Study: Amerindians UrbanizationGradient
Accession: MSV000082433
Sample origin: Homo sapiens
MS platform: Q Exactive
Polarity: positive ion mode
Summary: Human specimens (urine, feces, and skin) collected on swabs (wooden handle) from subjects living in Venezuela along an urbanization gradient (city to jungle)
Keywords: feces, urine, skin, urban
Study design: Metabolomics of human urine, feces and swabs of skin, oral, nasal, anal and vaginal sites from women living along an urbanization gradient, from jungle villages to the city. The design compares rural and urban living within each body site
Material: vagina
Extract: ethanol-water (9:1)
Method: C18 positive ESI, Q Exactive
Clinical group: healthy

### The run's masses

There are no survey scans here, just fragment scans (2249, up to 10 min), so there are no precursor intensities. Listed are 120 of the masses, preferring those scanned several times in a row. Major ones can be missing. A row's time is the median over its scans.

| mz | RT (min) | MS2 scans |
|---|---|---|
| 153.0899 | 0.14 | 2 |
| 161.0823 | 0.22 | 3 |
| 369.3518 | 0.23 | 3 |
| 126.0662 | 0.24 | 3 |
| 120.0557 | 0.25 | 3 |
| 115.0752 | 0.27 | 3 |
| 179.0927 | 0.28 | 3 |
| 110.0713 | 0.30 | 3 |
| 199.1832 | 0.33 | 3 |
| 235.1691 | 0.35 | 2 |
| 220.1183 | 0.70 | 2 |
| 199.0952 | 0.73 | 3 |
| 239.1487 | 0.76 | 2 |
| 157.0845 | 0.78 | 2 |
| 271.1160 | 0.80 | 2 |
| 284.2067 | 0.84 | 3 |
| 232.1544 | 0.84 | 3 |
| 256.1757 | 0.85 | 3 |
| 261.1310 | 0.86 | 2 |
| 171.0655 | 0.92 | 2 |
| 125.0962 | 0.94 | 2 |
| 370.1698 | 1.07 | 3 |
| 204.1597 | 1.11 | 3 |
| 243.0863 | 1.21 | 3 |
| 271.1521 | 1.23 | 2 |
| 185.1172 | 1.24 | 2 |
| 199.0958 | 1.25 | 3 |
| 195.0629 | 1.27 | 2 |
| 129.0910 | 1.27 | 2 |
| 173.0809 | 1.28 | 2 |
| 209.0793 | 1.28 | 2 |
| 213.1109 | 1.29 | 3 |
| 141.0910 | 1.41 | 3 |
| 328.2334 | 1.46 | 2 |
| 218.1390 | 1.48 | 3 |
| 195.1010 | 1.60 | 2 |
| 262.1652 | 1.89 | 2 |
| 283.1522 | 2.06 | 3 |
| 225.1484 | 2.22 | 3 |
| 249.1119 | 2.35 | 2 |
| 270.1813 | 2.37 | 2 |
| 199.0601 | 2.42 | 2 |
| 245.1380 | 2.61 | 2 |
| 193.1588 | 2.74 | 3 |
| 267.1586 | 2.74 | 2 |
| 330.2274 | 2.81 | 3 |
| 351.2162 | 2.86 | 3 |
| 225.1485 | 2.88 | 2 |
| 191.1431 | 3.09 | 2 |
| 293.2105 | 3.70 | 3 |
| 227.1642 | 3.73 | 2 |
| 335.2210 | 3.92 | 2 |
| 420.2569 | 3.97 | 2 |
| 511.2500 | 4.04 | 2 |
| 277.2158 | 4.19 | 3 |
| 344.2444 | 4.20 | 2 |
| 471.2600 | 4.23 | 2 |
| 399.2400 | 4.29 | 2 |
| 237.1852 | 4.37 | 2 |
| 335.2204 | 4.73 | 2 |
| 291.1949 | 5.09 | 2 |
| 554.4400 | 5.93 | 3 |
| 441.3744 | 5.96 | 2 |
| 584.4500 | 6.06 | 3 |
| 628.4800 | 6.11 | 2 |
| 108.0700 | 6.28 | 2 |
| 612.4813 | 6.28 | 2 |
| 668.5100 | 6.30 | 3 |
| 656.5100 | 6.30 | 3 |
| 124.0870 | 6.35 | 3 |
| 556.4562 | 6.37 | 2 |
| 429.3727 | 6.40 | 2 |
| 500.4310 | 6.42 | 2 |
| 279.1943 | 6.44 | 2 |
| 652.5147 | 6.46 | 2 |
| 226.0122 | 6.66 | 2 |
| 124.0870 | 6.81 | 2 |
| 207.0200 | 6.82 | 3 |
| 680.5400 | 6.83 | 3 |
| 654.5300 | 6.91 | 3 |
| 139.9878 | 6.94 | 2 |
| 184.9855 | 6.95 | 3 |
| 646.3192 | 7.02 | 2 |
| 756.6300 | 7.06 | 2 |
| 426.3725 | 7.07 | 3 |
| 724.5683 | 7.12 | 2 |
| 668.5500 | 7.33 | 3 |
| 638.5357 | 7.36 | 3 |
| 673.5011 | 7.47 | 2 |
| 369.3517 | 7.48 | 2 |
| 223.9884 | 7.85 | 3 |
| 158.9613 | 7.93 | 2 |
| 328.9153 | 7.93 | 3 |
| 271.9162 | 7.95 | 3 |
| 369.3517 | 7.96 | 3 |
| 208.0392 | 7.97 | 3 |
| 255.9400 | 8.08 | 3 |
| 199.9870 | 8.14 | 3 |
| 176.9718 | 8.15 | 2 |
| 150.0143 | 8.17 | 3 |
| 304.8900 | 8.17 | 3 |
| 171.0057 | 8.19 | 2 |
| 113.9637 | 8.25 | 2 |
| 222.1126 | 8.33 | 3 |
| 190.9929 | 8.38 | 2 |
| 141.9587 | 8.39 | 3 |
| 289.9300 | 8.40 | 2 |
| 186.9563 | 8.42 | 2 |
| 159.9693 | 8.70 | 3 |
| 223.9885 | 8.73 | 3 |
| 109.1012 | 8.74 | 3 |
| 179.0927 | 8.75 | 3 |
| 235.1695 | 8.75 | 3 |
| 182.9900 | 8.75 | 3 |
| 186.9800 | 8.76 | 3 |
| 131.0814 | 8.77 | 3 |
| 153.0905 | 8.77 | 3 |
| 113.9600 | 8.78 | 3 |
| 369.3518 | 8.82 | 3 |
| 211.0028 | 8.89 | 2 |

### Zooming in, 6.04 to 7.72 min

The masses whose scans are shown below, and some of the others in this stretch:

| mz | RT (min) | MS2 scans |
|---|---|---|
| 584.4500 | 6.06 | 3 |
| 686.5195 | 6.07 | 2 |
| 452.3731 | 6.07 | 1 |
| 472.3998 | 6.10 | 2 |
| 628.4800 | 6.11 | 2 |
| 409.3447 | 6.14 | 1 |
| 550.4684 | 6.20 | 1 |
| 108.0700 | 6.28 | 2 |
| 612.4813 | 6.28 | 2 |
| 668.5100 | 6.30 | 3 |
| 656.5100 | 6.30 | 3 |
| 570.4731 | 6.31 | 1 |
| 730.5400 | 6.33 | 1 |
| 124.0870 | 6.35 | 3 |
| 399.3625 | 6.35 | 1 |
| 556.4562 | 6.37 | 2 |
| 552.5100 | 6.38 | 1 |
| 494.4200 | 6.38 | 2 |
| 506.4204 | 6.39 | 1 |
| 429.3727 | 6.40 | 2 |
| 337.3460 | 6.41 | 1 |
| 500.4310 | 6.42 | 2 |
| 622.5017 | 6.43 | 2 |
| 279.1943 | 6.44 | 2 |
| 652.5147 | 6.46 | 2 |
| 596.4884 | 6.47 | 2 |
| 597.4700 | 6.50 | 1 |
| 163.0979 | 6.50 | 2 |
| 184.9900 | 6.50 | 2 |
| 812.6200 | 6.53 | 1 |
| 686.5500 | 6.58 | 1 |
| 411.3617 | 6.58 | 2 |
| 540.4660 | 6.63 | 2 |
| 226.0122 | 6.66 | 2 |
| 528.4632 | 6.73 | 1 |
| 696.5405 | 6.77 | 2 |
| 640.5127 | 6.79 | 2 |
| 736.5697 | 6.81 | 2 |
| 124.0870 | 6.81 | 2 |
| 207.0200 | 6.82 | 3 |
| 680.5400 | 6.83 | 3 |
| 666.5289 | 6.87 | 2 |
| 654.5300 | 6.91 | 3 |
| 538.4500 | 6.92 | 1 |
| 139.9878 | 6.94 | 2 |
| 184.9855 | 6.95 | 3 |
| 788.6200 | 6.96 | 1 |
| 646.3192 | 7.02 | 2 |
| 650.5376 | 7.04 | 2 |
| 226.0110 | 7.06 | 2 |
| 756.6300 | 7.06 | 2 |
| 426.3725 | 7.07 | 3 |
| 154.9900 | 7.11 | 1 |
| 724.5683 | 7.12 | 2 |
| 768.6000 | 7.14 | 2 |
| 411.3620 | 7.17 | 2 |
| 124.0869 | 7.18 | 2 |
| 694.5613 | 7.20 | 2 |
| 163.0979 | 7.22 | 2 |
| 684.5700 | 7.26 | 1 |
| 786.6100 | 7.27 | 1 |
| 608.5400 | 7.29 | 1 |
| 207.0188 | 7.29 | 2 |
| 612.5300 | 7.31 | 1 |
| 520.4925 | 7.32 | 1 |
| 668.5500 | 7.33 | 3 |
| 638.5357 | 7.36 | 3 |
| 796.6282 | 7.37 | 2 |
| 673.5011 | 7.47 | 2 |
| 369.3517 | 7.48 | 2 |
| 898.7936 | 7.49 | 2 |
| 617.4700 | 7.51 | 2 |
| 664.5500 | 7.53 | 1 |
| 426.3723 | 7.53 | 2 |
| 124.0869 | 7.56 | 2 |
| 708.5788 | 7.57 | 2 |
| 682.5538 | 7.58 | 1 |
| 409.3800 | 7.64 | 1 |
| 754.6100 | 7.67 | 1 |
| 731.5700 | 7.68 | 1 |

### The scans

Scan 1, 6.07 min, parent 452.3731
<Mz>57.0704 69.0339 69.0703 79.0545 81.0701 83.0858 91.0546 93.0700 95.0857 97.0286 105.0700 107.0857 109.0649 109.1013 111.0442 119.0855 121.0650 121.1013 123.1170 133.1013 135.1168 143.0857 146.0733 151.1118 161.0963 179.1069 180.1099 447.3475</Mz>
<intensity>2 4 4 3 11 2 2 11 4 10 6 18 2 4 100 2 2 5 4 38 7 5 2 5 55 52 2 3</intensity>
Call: Ion formula probably C27H50NO4+. (p = 0.59).
Fragment ions: 179.1069 C11H15O2+; 161.0963 C11H13O+; 151.1118 C10H15O+; 143.0857 C11H11+; 123.1170 C9H15+; 111.0442 C6H7O2+; 107.0857 C8H11+; 105.0700 C8H9+; 97.0286 C5H5O2+; 95.0857 C7H11+; 93.0700 C7H9+; 81.0701 C6H9+; 69.0703 C5H9+; 69.0339 C4H5O+

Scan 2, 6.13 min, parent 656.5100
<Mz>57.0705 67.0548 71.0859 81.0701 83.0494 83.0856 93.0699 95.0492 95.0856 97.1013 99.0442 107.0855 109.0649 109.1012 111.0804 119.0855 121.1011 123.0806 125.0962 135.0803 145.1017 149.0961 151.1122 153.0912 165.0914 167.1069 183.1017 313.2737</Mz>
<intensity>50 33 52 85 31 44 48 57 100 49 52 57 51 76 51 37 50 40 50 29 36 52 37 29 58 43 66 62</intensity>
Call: Ion C37H70NO8+, likely [M+NH4]+ of C37H66O8; structure open. (p = 0.95). Likely class: Fatty Acyls.
Fragment ions: 313.2737 C19H37O3+; 183.1017 C10H15O3+; 167.1069 C10H15O2+; 165.0914 C10H13O2+; 153.0912 C9H13O2+; 151.1122 C10H15O+; 145.1017 C11H13+; 119.0855 C9H11+; 111.0804 C7H11O+; 109.1012 C8H13+; 109.0649 C7H9O+; 107.0855 C8H11+; 99.0442 C5H7O2+; 97.1013 C7H13+; 95.0856 C7H11+; 95.0492 C6H7O+; 93.0699 C7H9+; 83.0856 C6H11+; 83.0494 C5H7O+; 81.0701 C6H9+; 71.0859 C5H11+; 67.0548 C5H7+; 57.0705 C4H9+

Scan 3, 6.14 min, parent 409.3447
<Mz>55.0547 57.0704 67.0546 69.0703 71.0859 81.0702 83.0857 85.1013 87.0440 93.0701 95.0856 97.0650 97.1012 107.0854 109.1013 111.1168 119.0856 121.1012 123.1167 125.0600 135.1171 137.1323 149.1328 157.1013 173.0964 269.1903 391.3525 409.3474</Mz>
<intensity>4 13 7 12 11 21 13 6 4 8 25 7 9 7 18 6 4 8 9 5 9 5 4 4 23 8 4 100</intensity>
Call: The ion is C29H45O+. (p = 0.95). Likely class: Steroids and steroid derivatives.
Fragment ions: 409.3474 C29H45O+ (precursor); 269.1903 C19H25O+; 173.0964 C12H13O+; 157.1013 C12H13+; 149.1328 C11H17+; 137.1323 C10H17+; 123.1167 C9H15+; 119.0856 C9H11+; 111.1168 C8H15+; 109.1013 C8H13+; 107.0854 C8H11+; 97.1012 C7H13+; 97.0650 C6H9O+; 95.0856 C7H11+; 93.0701 C7H9+; 85.1013 C6H13+; 83.0857 C6H11+; 81.0702 C6H9+; 71.0859 C5H11+; 69.0703 C5H9+; 67.0546 C5H7+; 57.0704 C4H9+; 55.0547 C4H7+

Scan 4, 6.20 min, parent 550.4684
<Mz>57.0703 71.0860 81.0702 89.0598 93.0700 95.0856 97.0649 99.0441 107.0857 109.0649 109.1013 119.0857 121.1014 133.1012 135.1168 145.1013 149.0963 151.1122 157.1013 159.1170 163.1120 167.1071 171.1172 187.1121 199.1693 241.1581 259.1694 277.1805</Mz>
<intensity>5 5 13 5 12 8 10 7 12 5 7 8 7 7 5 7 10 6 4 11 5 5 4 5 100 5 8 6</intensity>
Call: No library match. Ranked ion formulas (unconfirmed): C30H64NO7+, score 0.86. If right, neutral C30H60O7, [M+NH4]+. If C30H64NO7+: fragments: 277.1805 C17H25O3+, 259.1694 C17H23O2+, 241.1581 C17H21O+, 199.1693 C12H23O2+, 187.1121 C13H15O+, 171.1172 C13H15+, 167.1071 C10H15O2+, 163.1120 C11H15O+, 159.1170 C12H15+, 157.1013 C12H13+, 151.1122 C10H15O+, 145.1013 C11H13+, 119.0857 C9H11+, 109.1013 C8H13+, 109.0649 C7H9O+, 107.0857 C8H11+, 99.0441 C5H7O2+, 97.0649 C6H9O+, 95.0856 C7H11+, 93.0700 C7H9+, 81.0702 C6H9+, 71.0860 C5H11+, 57.0703 C4H9+.

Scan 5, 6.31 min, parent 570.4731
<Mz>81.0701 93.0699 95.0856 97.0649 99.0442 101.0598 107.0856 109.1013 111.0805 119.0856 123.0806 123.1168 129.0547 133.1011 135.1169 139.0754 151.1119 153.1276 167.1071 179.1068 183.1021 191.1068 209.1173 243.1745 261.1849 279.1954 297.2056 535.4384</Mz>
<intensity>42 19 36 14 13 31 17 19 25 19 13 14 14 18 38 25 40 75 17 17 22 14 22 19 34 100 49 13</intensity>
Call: Ion formula probably C33H64NO6+. (p = 0.69).
Fragment ions: 535.4384 C33H59O5+ loss of H2O + NH3; 297.2056 C17H29O4+; 279.1954 C17H27O3+; 261.1849 C17H25O2+; 243.1745 C17H23O+; 209.1173 C12H17O3+; 191.1068 C12H15O2+; 183.1021 C10H15O3+; 179.1068 C11H15O2+; 167.1071 C10H15O2+; 153.1276 C10H17O+; 151.1119 C10H15O+; 139.0754 C8H11O2+; 129.0547 C6H9O3+; 123.1168 C9H15+; 119.0856 C9H11+; 111.0805 C7H11O+; 109.1013 C8H13+; 107.0856 C8H11+; 101.0598 C5H9O2+; 99.0442 C5H7O2+; 97.0649 C6H9O+; 95.0856 C7H11+; 93.0699 C7H9+; 81.0701 C6H9+

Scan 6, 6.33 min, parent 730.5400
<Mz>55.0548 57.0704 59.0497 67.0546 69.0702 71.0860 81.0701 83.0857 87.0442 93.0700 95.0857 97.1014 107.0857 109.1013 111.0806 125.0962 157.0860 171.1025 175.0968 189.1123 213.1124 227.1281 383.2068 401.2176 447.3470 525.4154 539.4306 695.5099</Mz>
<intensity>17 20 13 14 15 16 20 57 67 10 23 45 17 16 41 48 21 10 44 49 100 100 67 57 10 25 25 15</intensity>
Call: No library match. Ranked ion formulas (unconfirmed): C40H77NO8P+, score 0.54. If right, neutral C40H76NO8P, [M+H]+. If C40H77NO8P+: assigned ions: 447.3470 C28H47O4+, 227.1281 C12H19O4+, 213.1124 C11H17O4+, 189.1123 C9H17O4+, 175.0968 C8H15O4+, 171.1025 C9H15O3+, 157.0860 C8H13O3+, 111.0806 C7H11O+, 109.1013 C8H13+, 107.0857 C8H11+, 97.1014 C7H13+, 95.0857 C7H11+, 93.0700 C7H9+, 87.0442 C4H7O2+, 83.0857 C6H11+, 81.0701 C6H9+, 71.0860 C5H11+, 69.0702 C5H9+, 67.0546 C5H7+, 59.0497 C3H7O+, 57.0704 C4H9+, 55.0548 C4H7+.

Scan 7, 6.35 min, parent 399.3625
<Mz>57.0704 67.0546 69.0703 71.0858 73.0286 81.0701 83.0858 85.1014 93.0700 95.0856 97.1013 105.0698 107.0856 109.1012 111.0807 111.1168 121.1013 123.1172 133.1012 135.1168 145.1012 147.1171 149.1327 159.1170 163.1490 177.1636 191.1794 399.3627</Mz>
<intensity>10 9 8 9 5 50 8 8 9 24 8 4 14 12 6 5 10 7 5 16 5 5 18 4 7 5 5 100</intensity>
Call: The ion is C28H47O+. (p = 0.98).
Fragment ions: 399.3627 C28H47O+ (precursor); 191.1794 C14H23+; 177.1636 C13H21+; 163.1490 C12H19+; 159.1170 C12H15+; 149.1327 C11H17+; 147.1171 C11H15+; 145.1012 C11H13+; 123.1172 C9H15+; 111.1168 C8H15+; 111.0807 C7H11O+; 109.1012 C8H13+; 107.0856 C8H11+; 105.0698 C8H9+; 97.1013 C7H13+; 95.0856 C7H11+; 93.0700 C7H9+; 85.1014 C6H13+; 83.0858 C6H11+; 81.0701 C6H9+; 71.0858 C5H11+; 69.0703 C5H9+; 67.0546 C5H7+; 57.0704 C4H9+

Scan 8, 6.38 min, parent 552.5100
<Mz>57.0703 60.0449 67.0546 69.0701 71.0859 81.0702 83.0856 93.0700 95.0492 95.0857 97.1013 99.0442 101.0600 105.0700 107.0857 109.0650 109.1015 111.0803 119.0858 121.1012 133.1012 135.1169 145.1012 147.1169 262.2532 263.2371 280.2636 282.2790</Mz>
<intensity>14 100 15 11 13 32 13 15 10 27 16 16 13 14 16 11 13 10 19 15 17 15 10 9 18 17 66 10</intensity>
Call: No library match. Ranked ion formulas (unconfirmed): C33H66N3O3+, score 0.16. Small ions: 147.1169 C11H15+, 145.1012 C11H13+, 119.0858 C9H11+, 109.1015 C8H13+, 109.0650 C7H9O+, 107.0857 C8H11+, 105.0700 C8H9+, 101.0600 C5H9O2+, 99.0442 C5H7O2+, 97.1013 C7H13+, 95.0857 C7H11+, 95.0492 C6H7O+, 93.0700 C7H9+, 83.0856 C6H11+, 81.0702 C6H9+, 71.0859 C5H11+, 69.0701 C5H9+, 67.0546 C5H7+, 60.0449 C2H6NO+, 57.0703 C4H9+.

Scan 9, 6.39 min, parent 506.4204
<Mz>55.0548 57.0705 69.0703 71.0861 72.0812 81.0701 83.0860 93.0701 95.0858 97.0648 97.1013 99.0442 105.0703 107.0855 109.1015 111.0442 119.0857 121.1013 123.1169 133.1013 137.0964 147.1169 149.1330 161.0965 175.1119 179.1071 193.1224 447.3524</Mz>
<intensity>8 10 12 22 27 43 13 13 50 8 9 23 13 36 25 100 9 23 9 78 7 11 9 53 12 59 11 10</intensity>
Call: Ion formula probably C31H56NO4+. (p = 0.77).
Fragment ions: 193.1224 C12H17O2+; 179.1071 C11H15O2+; 175.1119 C12H15O+; 161.0965 C11H13O+; 149.1330 C11H17+; 147.1169 C11H15+; 137.0964 C9H13O+; 123.1169 C9H15+; 119.0857 C9H11+; 111.0442 C6H7O2+; 109.1015 C8H13+; 107.0855 C8H11+; 105.0703 C8H9+; 99.0442 C5H7O2+; 97.1013 C7H13+; 97.0648 C6H9O+; 95.0858 C7H11+; 93.0701 C7H9+; 83.0860 C6H11+; 81.0701 C6H9+; 71.0861 C5H11+; 69.0703 C5H9+; 57.0705 C4H9+; 55.0548 C4H7+

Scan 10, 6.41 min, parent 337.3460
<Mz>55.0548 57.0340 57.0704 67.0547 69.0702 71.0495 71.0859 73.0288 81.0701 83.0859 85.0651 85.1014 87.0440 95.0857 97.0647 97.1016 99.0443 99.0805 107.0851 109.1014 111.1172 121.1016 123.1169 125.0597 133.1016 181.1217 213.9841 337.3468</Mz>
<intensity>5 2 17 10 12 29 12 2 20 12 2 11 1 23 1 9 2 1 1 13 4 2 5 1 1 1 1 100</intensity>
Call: The ion is C23H45O+. (p = 0.94).
Candidates for C23H46O2 [M+H-H2O]+, with the chance of each: 6-Hydroxy-4-tricosanone, CCCCCCCCCCCCCCCCCC(O)CC(=O)CCC (0.11); CCCCCCCCCCCCCCCCCCCC(=O)CCCO (in silico) (0.04); none of these (0.85)
Fragment ions: 337.3468 C23H45O+ (precursor); 123.1169 C9H15+; 111.1172 C8H15+; 109.1014 C8H13+; 107.0851 C8H11+; 97.1016 C7H13+; 95.0857 C7H11+; 85.1014 C6H13+; 85.0651 C5H9O+; 83.0859 C6H11+; 81.0701 C6H9+; 71.0859 C5H11+; 71.0495 C4H7O+; 69.0702 C5H9+; 67.0547 C5H7+; 57.0704 C4H9+; 57.0340 C3H5O+; 55.0548 C4H7+

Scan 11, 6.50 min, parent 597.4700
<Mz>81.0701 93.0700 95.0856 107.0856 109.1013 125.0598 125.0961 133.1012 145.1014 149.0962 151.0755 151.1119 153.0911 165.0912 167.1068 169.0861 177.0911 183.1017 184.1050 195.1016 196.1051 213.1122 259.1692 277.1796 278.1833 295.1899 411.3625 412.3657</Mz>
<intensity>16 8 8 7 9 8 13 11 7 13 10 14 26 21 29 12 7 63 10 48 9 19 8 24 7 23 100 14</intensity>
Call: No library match. No formula scored well. Small ions: 151.1119 C10H15O+, 145.1014 C11H13+, 125.0598 C7H9O2+, 109.1013 C8H13+, 107.0856 C8H11+, 95.0856 C7H11+, 93.0700 C7H9+, 81.0701 C6H9+.

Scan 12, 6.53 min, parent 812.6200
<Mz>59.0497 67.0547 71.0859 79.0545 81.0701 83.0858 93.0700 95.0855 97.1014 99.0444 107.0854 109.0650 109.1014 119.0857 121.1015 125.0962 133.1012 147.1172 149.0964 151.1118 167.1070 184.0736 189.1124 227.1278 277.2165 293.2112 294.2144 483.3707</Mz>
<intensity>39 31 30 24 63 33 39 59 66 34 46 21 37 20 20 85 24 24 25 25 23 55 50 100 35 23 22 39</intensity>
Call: Level 3: PC 38:3 | C46H86NO8P | [M+H]+.
Fragment ions: 293.2112 C18H29O3+; 277.2165 C18H29O2+; 227.1278 C12H19O4+; 189.1124 C9H17O4+; 184.0736 C5H15NO4P+; 167.1070 C10H15O2+; 151.1118 C10H15O+; 147.1172 C11H15+; 119.0857 C9H11+; 109.1014 C8H13+; 109.0650 C7H9O+; 107.0854 C8H11+; 99.0444 C5H7O2+; 97.1014 C7H13+; 95.0855 C7H11+; 93.0700 C7H9+; 83.0858 C6H11+; 81.0701 C6H9+; 79.0545 C6H7+; 71.0859 C5H11+; 67.0547 C5H7+; 59.0497 C3H7O+

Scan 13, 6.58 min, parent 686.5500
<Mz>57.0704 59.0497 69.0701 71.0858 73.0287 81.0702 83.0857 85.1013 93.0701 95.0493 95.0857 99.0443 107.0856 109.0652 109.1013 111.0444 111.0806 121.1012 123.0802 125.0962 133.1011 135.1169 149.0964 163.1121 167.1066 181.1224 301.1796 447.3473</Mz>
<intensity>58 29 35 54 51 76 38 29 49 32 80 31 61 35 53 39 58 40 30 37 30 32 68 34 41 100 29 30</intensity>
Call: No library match. Ranked ion formulas (unconfirmed): C46H72NO3+, score 0.47. Small ions: 163.1121 C11H15O+, 111.0806 C7H11O+, 111.0444 C6H7O2+, 109.1013 C8H13+, 109.0652 C7H9O+, 107.0856 C8H11+, 99.0443 C5H7O2+, 95.0857 C7H11+, 95.0493 C6H7O+, 93.0701 C7H9+, 85.1013 C6H13+, 83.0857 C6H11+, 81.0702 C6H9+, 73.0287 C3H5O2+, 71.0858 C5H11+, 69.0701 C5H9+, 59.0497 C3H7O+, 57.0704 C4H9+.

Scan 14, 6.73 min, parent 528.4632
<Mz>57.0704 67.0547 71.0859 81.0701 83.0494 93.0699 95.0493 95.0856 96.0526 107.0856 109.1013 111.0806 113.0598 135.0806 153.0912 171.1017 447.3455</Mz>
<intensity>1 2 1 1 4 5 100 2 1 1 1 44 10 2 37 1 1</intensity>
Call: Formula only (level 4): ion C31H62NO5+; adduct uncertain.
Fragment ions: 153.0912 C9H13O2+; 113.0598 C6H9O2+; 111.0806 C7H11O+; 95.0493 C6H7O+; 93.0699 C7H9+

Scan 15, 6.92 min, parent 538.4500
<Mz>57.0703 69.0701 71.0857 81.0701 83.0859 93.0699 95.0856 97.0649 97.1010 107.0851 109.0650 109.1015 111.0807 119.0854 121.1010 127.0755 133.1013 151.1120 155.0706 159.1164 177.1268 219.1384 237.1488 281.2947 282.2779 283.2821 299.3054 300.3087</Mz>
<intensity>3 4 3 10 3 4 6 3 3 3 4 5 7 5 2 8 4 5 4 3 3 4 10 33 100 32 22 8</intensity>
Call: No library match. No formula scored well. Small ions: 127.0755 C7H11O2+, 119.0854 C9H11+, 111.0807 C7H11O+, 95.0856 C7H11+, 81.0701 C6H9+.

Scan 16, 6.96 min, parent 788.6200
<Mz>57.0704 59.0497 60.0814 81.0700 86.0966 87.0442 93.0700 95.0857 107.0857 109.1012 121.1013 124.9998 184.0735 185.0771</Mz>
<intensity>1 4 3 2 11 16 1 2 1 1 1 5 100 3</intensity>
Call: Level 3: PC 36:1 | C44H86NO8P | [M+H]+.
Fragment ions: 184.0735 C5H15NO4P+; 124.9998 C2H6O4P+; 87.0442 C4H7O2+; 86.0966 C5H12N+

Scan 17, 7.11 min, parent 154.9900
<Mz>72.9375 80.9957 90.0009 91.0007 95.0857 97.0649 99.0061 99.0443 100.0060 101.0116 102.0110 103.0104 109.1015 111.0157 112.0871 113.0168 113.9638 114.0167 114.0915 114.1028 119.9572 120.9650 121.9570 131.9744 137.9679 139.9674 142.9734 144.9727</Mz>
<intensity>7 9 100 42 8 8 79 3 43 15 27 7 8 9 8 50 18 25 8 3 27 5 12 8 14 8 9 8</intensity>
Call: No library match. No formula scored well.

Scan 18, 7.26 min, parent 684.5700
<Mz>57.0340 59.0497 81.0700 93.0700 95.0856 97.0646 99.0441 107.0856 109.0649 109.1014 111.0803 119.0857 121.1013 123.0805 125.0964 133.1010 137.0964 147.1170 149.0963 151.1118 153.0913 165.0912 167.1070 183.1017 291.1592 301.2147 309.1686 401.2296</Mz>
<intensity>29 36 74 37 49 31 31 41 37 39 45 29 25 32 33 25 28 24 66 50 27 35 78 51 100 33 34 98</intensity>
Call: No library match. No formula scored well. Small ions: 151.1118 C10H15O+, 147.1170 C11H15+, 137.0964 C9H13O+, 119.0857 C9H11+, 111.0803 C7H11O+, 109.1014 C8H13+, 109.0649 C7H9O+, 107.0856 C8H11+, 99.0441 C5H7O2+, 95.0856 C7H11+, 93.0700 C7H9+, 81.0700 C6H9+, 59.0497 C3H7O+, 57.0340 C3H5O+.

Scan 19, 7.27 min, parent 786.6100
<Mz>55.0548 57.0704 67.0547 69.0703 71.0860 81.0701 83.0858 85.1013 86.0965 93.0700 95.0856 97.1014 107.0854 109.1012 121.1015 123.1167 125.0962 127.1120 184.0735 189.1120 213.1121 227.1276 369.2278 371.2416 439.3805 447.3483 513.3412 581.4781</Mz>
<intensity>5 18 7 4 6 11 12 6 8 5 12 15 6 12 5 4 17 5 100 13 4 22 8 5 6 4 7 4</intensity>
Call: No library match. No formula scored well. Small ions: 109.1012 C8H13+, 107.0854 C8H11+, 97.1014 C7H13+, 95.0856 C7H11+, 93.0700 C7H9+, 86.0965 C5H12N+, 85.1013 C6H13+, 83.0858 C6H11+, 81.0701 C6H9+, 71.0860 C5H11+, 67.0547 C5H7+, 57.0704 C4H9+, 55.0548 C4H7+.

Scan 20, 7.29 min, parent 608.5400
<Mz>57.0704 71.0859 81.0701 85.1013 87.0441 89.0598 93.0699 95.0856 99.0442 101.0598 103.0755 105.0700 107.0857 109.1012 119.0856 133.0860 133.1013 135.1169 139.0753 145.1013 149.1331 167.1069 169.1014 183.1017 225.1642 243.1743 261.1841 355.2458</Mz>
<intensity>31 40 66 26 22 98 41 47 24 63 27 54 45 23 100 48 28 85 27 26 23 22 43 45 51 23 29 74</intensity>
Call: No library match. No formula scored well. Small ions: 169.1014 C13H13+, 149.1331 C11H17+, 145.1013 C11H13+, 119.0856 C9H11+, 109.1012 C8H13+, 107.0857 C8H11+, 105.0700 C8H9+, 103.0755 C5H11O2+, 101.0598 C5H9O2+, 99.0442 C5H7O2+, 95.0856 C7H11+, 93.0699 C7H9+, 89.0598 C4H9O2+, 87.0441 C4H7O2+, 85.1013 C6H13+, 81.0701 C6H9+, 71.0859 C5H11+, 57.0704 C4H9+. Possible markers: 89.0598 (polyethylene glycol unit).

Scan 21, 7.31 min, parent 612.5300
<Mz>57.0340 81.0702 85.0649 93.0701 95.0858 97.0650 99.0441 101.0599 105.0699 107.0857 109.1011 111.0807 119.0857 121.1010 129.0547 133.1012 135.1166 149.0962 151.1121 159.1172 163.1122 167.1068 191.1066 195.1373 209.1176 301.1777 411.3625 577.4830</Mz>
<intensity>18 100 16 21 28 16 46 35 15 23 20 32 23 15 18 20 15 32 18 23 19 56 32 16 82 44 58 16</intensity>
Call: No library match. Ranked ion formulas (unconfirmed): C35H70N3O5+, score 0.09. Small ions: 163.1122 C11H15O+, 159.1172 C12H15+, 151.1121 C10H15O+, 129.0547 C6H9O3+, 119.0857 C9H11+, 111.0807 C7H11O+, 109.1011 C8H13+, 107.0857 C8H11+, 105.0699 C8H9+, 101.0599 C5H9O2+, 99.0441 C5H7O2+, 97.0650 C6H9O+, 95.0858 C7H11+, 93.0701 C7H9+, 85.0649 C5H9O+, 81.0702 C6H9+, 57.0340 C3H5O+.

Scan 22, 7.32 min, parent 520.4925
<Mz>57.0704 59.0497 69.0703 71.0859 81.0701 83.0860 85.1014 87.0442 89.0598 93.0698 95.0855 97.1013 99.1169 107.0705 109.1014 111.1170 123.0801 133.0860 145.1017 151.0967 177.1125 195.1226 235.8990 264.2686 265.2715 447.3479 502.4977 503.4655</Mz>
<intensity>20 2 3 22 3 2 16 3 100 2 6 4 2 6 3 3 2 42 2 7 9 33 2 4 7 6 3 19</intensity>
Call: [M+NH4]+ of C30H62O5; a weak lead is 2-[2-[2-(2-docosoxyethoxy)ethoxy]ethoxy]ethanol, CCCCCCCCCCCCCCCCCCCCCCOCCOCCOCCOCCO or something close to it. (p = 0.56). Likely class: Organooxygen compounds.
Fragment ions: 503.4655 C30H63O5+ loss of NH3; 195.1226 C8H19O5+; 151.0967 C6H15O4+; 107.0705 C4H11O3+; 95.0855 C7H11+; 85.1014 C6H13+; 71.0859 C5H11+; 57.0704 C4H9+

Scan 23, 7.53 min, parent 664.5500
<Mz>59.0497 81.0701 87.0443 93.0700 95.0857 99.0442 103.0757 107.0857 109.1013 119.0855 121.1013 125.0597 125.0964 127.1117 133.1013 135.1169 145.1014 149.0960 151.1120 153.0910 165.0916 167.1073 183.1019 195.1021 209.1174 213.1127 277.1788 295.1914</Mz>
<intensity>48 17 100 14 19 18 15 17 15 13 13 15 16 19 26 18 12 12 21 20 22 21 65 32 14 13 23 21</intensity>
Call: Ion formula probably C38H75NNaO6+. This ion alone may not settle the call. (p = 0.52).
Fragment ions: 295.1914 C17H27O4+; 277.1788 C15H26NaO3+; 213.1127 C11H17O4+; 209.1174 C12H17O3+; 195.1021 C11H15O3+; 183.1019 C10H15O3+; 167.1073 C10H15O2+; 165.0916 C10H13O2+; 153.0910 C9H13O2+; 151.1120 C10H15O+; 145.1014 C11H13+; 127.1117 C8H15O+; 125.0597 C7H9O2+; 119.0855 C9H11+; 109.1013 C8H13+; 107.0857 C8H11+; 103.0757 C5H11O2+; 99.0442 C5H7O2+; 95.0857 C7H11+; 93.0700 C7H9+; 87.0443 C4H7O2+; 81.0701 C6H9+; 59.0497 C3H7O+

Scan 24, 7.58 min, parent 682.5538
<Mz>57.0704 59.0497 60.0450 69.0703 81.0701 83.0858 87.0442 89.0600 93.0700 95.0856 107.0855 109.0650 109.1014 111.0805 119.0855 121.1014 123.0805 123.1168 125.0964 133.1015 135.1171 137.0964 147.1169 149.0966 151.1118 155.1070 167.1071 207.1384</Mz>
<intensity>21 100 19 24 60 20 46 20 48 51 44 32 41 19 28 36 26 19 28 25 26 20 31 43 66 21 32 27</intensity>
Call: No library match. Ranked ion formulas (unconfirmed): C40H77NO5P+, score 0.37. Small ions: 155.1070 C9H15O2+, 151.1118 C10H15O+, 147.1169 C11H15+, 137.0964 C9H13O+, 123.1168 C9H15+, 119.0855 C9H11+, 111.0805 C7H11O+, 109.1014 C8H13+, 109.0650 C7H9O+, 107.0855 C8H11+, 95.0856 C7H11+, 93.0700 C7H9+, 89.0600 C4H9O2+, 87.0442 C4H7O2+, 83.0858 C6H11+, 81.0701 C6H9+, 69.0703 C5H9+, 60.0450 C2H6NO+, 59.0497 C3H7O+, 57.0704 C4H9+. Possible markers: 89.0600 (polyethylene glycol unit).

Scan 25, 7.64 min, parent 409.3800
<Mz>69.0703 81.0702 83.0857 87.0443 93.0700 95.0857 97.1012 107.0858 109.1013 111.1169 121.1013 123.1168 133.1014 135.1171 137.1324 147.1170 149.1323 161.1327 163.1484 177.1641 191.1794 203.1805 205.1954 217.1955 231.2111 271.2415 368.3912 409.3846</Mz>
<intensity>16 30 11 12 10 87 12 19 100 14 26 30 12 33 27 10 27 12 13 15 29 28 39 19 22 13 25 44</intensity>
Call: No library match. Ranked ion formulas (unconfirmed): C25H49N2O2+, score 0.14. Small ions: 163.1484 C12H19+, 161.1327 C12H17+, 149.1323 C11H17+, 147.1170 C11H15+, 137.1324 C10H17+, 123.1168 C9H15+, 111.1169 C8H15+, 109.1013 C8H13+, 107.0858 C8H11+, 97.1012 C7H13+, 95.0857 C7H11+, 93.0700 C7H9+, 87.0443 C4H7O2+, 83.0857 C6H11+, 81.0702 C6H9+, 69.0703 C5H9+.

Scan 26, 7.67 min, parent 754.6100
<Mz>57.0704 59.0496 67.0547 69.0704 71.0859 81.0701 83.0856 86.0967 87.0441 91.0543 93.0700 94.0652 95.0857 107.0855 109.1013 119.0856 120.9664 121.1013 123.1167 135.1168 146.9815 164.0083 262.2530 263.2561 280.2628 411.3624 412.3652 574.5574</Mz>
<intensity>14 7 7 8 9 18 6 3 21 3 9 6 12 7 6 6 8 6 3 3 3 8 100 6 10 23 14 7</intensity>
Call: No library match. No formula scored well. Small ions: 119.0856 C9H11+, 109.1013 C8H13+, 107.0855 C8H11+, 95.0857 C7H11+, 94.0652 C6H8N+, 93.0700 C7H9+, 87.0441 C4H7O2+, 83.0856 C6H11+, 81.0701 C6H9+, 71.0859 C5H11+, 69.0704 C5H9+, 67.0547 C5H7+, 59.0496 C3H7O+, 57.0704 C4H9+.

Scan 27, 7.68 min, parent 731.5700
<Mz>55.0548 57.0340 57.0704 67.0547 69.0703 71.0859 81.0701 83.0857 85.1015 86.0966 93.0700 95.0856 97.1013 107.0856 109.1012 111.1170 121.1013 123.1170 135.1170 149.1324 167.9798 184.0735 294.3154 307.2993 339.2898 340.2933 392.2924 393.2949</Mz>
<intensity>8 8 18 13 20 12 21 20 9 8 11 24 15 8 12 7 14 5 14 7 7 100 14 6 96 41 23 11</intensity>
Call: Ion formula probably C40H80N2O7P+. This ion alone may not settle the call. (p = 0.69).
Fragment ions: 392.2924 C20H43NO4P+; 339.2898 C21H39O3+; 307.2993 C21H39O+; 294.3154 C20H40N+; 184.0735 C5H15NO4P+; 149.1324 C11H17+; 123.1170 C9H15+; 111.1170 C8H15+; 109.1012 C8H13+; 107.0856 C8H11+; 97.1013 C7H13+; 95.0856 C7H11+; 93.0700 C7H9+; 86.0966 C5H12N+; 85.1015 C6H13+; 83.0857 C6H11+; 81.0701 C6H9+; 71.0859 C5H11+; 69.0703 C5H9+; 67.0547 C5H7+; 57.0704 C4H9+; 57.0340 C3H5O+; 55.0548 C4H7+

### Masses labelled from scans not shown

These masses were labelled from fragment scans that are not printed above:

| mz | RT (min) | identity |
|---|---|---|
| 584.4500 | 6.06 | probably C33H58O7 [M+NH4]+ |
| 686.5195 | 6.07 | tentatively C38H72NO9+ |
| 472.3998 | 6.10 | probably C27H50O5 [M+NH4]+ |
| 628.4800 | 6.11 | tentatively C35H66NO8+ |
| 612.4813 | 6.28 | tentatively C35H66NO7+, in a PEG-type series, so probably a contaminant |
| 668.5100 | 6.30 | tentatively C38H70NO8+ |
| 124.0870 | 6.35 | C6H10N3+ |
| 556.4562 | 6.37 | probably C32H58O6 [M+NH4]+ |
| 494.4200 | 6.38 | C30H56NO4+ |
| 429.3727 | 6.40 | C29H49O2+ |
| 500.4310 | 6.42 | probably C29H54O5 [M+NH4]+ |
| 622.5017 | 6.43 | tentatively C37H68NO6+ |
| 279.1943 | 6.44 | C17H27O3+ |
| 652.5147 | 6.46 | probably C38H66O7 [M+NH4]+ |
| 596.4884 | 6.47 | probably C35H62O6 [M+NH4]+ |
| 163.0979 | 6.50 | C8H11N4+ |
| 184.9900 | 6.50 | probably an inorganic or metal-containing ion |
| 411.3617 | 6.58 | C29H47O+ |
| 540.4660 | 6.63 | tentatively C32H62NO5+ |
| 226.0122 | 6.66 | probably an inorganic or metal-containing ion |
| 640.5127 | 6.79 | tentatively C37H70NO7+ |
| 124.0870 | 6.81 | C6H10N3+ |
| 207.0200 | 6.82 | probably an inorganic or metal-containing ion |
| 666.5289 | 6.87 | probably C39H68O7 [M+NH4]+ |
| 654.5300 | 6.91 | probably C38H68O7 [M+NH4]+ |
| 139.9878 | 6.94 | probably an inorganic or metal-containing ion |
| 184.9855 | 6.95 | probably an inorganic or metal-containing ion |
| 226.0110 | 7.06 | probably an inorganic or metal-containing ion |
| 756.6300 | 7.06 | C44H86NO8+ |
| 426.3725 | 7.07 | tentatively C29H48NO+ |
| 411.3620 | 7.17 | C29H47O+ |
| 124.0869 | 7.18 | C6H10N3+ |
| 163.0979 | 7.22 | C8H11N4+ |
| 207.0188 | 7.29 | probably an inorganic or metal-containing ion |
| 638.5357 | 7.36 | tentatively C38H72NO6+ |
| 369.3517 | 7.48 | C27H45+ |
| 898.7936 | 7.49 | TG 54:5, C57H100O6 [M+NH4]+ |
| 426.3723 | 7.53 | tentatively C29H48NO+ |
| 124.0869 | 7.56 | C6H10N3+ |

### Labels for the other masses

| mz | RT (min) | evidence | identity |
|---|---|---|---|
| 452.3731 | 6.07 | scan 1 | tentatively C27H50NO4+ |
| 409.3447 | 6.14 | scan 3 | C29H45O+ |
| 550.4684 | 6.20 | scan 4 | unknown |
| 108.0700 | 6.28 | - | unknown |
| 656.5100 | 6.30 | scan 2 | probably C37H66O8 [M+NH4]+, in a PEG-type series, so probably a contaminant |
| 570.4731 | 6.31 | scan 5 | tentatively C33H64NO6+ |
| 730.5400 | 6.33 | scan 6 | unknown |
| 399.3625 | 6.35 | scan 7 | C28H47O+ |
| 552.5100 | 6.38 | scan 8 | unknown |
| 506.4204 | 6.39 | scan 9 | tentatively C31H56NO4+ |
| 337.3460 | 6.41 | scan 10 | C23H45O+ |
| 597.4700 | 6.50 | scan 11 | unknown |
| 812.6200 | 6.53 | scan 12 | PC 38:3, C46H86NO8P [M+H]+ |
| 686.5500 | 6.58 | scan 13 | unknown |
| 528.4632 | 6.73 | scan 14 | C31H62NO5+ |
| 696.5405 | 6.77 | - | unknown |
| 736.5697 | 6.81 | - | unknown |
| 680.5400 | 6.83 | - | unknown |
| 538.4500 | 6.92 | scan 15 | unknown |
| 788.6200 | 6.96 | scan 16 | PC 36:1, C44H86NO8P [M+H]+ |
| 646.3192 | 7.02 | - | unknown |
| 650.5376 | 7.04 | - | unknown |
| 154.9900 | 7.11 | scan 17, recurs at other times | unknown (perhaps background, or a peak's tail) |
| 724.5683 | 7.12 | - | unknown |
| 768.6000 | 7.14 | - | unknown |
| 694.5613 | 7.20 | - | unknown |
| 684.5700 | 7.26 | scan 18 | unknown |
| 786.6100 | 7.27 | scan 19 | unknown |
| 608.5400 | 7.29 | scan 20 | unknown |
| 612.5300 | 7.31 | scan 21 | unknown |
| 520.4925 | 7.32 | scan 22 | tentatively 2-[2-[2-(2-docosoxyethoxy)ethoxy]ethoxy]ethanol or an isomer, C30H62O5 [M+NH4]+, usually a lab contaminant |
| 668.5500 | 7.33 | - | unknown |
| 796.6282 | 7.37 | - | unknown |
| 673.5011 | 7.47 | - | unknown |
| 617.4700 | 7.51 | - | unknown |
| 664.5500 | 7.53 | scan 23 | tentatively C38H75NNaO6+ |
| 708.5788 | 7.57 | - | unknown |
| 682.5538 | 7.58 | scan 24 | unknown |
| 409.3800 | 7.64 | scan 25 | unknown |
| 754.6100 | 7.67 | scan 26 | unknown |
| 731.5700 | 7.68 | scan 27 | tentatively C40H80N2O7P+ |